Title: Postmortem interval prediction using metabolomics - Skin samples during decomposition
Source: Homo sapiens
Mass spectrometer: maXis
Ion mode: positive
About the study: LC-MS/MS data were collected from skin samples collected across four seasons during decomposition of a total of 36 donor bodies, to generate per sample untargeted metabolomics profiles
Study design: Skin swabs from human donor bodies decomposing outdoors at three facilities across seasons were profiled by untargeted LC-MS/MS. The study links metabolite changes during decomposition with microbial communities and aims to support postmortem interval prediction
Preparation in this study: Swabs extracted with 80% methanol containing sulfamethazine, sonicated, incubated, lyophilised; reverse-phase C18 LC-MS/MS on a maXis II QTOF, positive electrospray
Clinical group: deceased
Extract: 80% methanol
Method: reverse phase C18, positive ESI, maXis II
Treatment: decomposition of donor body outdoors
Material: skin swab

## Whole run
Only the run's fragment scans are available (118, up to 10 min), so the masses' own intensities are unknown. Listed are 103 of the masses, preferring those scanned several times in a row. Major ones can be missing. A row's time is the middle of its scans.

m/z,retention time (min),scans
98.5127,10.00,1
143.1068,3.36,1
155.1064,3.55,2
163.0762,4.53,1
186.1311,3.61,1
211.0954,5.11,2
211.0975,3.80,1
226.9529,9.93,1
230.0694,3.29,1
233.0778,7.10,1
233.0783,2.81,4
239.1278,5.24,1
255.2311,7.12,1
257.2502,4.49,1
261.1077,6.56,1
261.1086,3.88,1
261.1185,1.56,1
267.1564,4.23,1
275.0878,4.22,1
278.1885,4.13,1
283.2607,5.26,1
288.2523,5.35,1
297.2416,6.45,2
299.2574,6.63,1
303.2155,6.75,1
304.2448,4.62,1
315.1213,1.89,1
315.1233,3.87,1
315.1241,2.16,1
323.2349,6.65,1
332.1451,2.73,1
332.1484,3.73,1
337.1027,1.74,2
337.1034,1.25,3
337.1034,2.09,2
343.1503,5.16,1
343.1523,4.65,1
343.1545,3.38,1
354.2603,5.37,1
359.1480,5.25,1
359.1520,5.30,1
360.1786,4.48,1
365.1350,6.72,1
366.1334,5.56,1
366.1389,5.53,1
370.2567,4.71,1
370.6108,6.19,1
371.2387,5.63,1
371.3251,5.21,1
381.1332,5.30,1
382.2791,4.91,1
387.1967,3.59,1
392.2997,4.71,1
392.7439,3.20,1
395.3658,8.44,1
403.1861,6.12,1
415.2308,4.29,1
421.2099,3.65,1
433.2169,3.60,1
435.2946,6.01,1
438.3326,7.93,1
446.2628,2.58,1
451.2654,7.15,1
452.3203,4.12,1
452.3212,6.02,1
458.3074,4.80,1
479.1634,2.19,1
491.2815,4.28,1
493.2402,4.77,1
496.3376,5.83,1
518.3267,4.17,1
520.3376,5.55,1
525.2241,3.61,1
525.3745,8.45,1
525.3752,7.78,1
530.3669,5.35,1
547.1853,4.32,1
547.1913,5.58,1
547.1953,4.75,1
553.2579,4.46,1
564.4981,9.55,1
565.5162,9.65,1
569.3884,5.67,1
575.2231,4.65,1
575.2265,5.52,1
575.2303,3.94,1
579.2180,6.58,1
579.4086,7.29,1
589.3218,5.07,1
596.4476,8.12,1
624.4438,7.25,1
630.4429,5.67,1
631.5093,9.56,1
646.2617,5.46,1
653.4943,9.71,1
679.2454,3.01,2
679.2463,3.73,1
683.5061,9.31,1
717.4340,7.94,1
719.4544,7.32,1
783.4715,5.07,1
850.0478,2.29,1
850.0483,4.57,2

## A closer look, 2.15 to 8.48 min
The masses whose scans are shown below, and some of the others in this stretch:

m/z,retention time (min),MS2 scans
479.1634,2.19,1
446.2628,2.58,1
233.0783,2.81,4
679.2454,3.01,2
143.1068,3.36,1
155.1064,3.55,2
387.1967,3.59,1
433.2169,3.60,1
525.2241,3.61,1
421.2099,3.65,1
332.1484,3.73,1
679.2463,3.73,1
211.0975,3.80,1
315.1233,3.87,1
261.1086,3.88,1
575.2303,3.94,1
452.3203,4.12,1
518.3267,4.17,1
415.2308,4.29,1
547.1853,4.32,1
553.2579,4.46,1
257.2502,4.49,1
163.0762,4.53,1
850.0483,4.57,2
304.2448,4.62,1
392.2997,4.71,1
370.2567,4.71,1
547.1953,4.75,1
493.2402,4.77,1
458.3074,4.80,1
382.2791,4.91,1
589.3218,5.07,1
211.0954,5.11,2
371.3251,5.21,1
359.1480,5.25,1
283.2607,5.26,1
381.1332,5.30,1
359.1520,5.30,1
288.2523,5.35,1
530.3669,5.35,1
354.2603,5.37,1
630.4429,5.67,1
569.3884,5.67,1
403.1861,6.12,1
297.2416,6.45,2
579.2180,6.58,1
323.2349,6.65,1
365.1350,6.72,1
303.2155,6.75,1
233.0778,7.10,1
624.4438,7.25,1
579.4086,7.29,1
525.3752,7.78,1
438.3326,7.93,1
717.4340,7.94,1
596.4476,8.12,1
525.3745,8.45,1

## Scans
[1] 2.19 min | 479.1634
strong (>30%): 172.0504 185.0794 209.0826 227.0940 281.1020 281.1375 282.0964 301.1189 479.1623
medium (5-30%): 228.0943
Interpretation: Formula candidates: C22H27N2O10+, score 0.09.

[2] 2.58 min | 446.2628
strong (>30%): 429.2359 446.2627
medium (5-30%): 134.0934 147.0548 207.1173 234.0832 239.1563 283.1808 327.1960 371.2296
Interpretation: Formula candidates: C22H37N3NaO5+, score 0.09. Precursor loses NH3 to 429.2359, C2H5NO2 to 371.2296.

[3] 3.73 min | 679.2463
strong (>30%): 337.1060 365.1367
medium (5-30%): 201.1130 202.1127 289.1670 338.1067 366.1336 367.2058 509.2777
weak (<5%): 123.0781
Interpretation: Ion formula probably C35H35N8O5S+. A better scan would help confirm this.
Chance of each structure for C35H34N8O5S [M+H]+:
- [C-]#[N+]C(=Cc1cc2c(s1)-c1ccc(N(C)CCOC(=O)NCc3ccc(COc4nc(N)nc5nc[nH]c45)cc3)cc1C2(C)C)C(=O)OC, p=0.18
- COC(=O)C(C#N)=Cc1cc2c(s1)-c1ccc(N(C)CCOC(=O)NCc3ccc(COc4nc(N)nc5nc[nH]c45)cc3)cc1C2(C)C, p=0.10
- something else, p=0.72
Peak formulas, by exact mass:
- 202.1127 = C7H16N5S+
- 123.0781 = C3H11N2O3+

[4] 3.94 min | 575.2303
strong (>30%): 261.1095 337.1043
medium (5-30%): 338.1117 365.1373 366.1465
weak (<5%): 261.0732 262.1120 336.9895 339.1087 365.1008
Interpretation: Ion formula probably C31H36NaO9+. A better scan would help confirm this.

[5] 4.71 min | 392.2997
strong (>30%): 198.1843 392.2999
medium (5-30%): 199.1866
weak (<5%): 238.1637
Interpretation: C20H42NO6+; most likely C20H41NO6 as [M+H]+. No structure assigned.
Chance of each structure for C20H41NO6 [M+H]+:
- CCCCCCCCCC(=O)NCCOCCOCCOCCOCCO (in silico), p=0.23
- something else, p=0.77
Peak formulas, by exact mass:
- 392.2999 = C20H42NO6+ (precursor)
- 238.1637 = C10H24NO5+
- 198.1843 = C12H24NO+

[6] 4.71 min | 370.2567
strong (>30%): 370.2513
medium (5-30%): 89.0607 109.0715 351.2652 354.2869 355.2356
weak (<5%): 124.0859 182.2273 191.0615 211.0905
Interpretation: By mass alone: 89.0607 C4H9O2+.

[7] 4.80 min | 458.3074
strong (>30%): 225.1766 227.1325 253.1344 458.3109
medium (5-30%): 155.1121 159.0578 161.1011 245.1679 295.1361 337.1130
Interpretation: Composition C22H45NNaO7+; not identified further. This ion alone may not settle the call. Some main peaks are unassigned, so the spectrum may be mixed.

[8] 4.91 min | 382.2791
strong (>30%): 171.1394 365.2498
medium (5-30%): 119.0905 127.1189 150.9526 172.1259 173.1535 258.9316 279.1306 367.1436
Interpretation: C18H40NO7+; most likely C18H36O7 as [M+NH4]+. No structure assigned. A better scan would help confirm this.
Chance of each structure for C18H36O7 [M+NH4]+:
- CCCCCCCC(=O)OCCOCCOCCOCCOCCO, p=0.42
- something else, p=0.58
Peak formulas, by exact mass:
- 365.2498 = C18H37O7+ (loss of NH3)
- 173.1535 = C10H21O2+
- 171.1394 = C10H19O2+

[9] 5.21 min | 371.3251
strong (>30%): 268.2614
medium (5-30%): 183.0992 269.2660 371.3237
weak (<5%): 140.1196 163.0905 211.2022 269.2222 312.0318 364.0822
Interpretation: Composition C21H43N2O3+; not identified further. Likely class: Carboxylic acids and derivatives. A better scan would help confirm this.
Peak formulas, by exact mass:
- 371.3237 = C21H43N2O3+ (precursor)
- 268.2614 = C17H34NO+

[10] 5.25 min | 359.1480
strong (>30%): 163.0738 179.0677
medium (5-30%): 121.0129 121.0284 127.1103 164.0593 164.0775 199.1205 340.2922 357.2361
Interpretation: C20H23O6+; most likely C20H22O6 as [M+H]+. No structure assigned. A better scan would help confirm this.
Peak formulas, by exact mass:
- 163.0738 = C10H11O2+
- 127.1103 = C8H15O+
- 121.0284 = C7H5O2+
- 121.0129 = C3H5O5+

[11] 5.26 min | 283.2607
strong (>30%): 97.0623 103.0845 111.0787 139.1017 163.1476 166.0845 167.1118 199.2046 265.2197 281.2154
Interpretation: Ion formula probably C18H35O2+. A better scan would help confirm this. Some main peaks are unassigned, so the spectrum may be mixed.

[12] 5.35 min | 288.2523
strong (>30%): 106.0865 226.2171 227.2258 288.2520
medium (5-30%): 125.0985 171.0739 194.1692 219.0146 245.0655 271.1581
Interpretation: C16H34NO3+; most likely C16H33NO3 as [M+H]+. No structure assigned.
Chance of each structure for C16H33NO3 [M+H]+:
- N-[2-(2-hydroxyethoxy)ethyl]dodecanamide, CCCCCCCCCCCC(=O)NCCOCCO, p=0.44
- N-decyl-4-(2-hydroxyethoxy)butanamide, CCCCCCCCCCNC(=O)CCCOCCO, p=0.03
- something else, p=0.53
Peak formulas, by exact mass:
- 288.2520 = C16H34NO3+ (precursor)
- 226.2171 = C14H28NO+ (loss of C2H6O2)
- 106.0865 = C4H12NO2+

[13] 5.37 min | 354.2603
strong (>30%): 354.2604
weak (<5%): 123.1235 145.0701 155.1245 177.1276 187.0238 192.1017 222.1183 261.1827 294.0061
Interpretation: Ion formula probably C20H36NO4+. A better scan would help confirm this.

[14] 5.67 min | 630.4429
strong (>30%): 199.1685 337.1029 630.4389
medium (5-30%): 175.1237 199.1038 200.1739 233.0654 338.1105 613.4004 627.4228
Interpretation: Ion formula probably C30H64NO12+. This ion alone may not settle the call.
Peak formulas, by exact mass:
- 630.4389 = C30H64NO12+ (precursor)
- 233.0654 = C9H13O7+
- 199.1685 = C12H23O2+

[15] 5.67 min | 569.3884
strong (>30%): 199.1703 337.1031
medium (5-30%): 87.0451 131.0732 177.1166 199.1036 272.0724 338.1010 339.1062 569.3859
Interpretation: [M+H]+ of C28H56O11; best candidate, uncertain: CCCCCCCCCC(=O)OCCOCCOCCOCCOCCOCCOCCOCCOCCO. A better scan would help confirm this.
Chance of each structure for C28H56O11 [M+H]+:
- CCCCCCCCCC(=O)OCCOCCOCCOCCOCCOCCOCCOCCOCCO, p=0.62
- something else, p=0.38
Peak formulas, by exact mass:
- 569.3859 = C28H57O11+ (precursor)
- 199.1703 = C12H23O2+
- 87.0451 = C4H7O2+

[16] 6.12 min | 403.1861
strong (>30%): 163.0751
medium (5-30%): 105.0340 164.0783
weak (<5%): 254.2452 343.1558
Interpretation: Ion formula probably C21H27N2O6+.
Peak formulas, by exact mass:
- 163.0751 = C10H11O2+
- 105.0340 = C7H5O+

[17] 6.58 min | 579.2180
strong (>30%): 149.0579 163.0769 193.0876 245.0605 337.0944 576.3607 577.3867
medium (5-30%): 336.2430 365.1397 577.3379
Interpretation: Ion formula probably C32H35O10+. A better scan would help confirm this. Some main peaks are unassigned, so the spectrum may be mixed.

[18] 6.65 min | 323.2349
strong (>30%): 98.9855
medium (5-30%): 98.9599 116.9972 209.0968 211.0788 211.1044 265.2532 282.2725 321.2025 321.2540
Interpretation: Composition C16H36O4P+; not identified further. Likely class: Organic phosphoric acids and derivatives. A better scan would help confirm this.
Chance of each structure for C16H35O4P [M+H]+:
- Bis(2-ethylhexyl) phosphate, CCCCC(CC)COP(=O)(O)OCC(CC)CCCC, p=0.17
- dioctyl hydrogen phosphate, CCCCCCCCOP(=O)(O)OCCCCCCCC, p=0.04
- something else, p=0.79
Peak formulas, by exact mass:
- 98.9855 = H4O4P+

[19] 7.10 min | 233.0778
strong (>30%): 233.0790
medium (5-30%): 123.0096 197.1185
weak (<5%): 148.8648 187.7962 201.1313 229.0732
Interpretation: Ion formula probably C11H14NaO4+. A better scan would help confirm this.

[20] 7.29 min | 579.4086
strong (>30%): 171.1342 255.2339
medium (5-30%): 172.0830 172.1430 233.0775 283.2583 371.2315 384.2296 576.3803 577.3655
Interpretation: Ion formula probably C30H59O10+. This ion alone may not settle the call. Some main peaks are unassigned, so the spectrum may be mixed.

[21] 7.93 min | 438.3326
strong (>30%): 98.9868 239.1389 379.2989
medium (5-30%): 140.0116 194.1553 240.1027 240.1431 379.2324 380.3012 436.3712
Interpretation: Ion formula probably C22H49NO5P+.
Peak formulas, by exact mass:
- 379.2989 = C20H44O4P+ (loss of C2H5NO)
- 239.1389 = C10H24O4P+
- 194.1553 = C12H20NO+

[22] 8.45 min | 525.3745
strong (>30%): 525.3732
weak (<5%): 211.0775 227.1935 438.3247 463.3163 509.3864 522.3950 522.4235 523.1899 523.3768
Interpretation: Composition C28H54NaO7+; not identified further. This ion alone may not settle the call.

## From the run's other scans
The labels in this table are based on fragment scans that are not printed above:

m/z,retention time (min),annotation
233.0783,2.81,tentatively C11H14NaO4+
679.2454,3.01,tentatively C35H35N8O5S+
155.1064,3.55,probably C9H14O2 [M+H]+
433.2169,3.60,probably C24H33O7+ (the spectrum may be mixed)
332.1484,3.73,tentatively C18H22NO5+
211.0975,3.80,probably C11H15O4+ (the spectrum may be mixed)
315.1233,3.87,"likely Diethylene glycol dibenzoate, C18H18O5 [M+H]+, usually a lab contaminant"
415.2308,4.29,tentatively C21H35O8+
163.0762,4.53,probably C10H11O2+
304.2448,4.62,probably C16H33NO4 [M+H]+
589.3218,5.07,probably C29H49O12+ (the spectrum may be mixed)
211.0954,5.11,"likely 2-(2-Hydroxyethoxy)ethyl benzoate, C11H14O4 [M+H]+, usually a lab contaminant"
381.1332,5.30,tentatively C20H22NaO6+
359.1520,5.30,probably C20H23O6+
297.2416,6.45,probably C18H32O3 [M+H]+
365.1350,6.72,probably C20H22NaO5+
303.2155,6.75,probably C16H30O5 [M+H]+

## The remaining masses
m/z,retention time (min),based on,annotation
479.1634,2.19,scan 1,unlabelled
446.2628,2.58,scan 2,unlabelled
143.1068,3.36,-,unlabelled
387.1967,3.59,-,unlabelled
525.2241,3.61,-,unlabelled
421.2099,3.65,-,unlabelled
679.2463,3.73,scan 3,tentatively C35H35N8O5S+
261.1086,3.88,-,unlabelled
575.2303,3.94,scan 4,tentatively C31H36NaO9+
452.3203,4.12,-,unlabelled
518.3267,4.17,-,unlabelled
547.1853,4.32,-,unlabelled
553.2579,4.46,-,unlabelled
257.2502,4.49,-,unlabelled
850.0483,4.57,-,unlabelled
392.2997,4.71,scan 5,probably C20H41NO6 [M+H]+
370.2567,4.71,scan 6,unlabelled
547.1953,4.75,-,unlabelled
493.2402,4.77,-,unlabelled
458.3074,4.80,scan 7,probably C22H45NNaO7+ (the spectrum may be mixed)
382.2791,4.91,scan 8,probably C18H36O7 [M+NH4]+
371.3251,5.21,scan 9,probably C21H43N2O3+
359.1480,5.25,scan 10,probably C20H22O6 [M+H]+
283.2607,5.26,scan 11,tentatively C18H35O2+ (the spectrum may be mixed)
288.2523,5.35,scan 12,probably C16H33NO3 [M+H]+
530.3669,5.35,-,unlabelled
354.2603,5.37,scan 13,tentatively C20H36NO4+
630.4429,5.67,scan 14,tentatively C30H64NO12+
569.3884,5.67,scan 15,"tentatively CCCCCCCCCC(=O)OCCOCCOCCOCCOCCOCCOCCOCCOCCO, C28H56O11 [M+H]+, usually a lab contaminant"
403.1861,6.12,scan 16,tentatively C21H27N2O6+
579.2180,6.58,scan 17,tentatively C32H35O10+ (the spectrum may be mixed)
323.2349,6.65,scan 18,probably C16H36O4P+
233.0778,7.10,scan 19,tentatively C11H14NaO4+
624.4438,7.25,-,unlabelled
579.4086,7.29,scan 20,tentatively C30H59O10+ (the spectrum may be mixed)
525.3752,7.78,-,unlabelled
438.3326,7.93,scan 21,tentatively C22H49NO5P+
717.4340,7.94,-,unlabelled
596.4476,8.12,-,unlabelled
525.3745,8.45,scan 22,probably C28H54NaO7+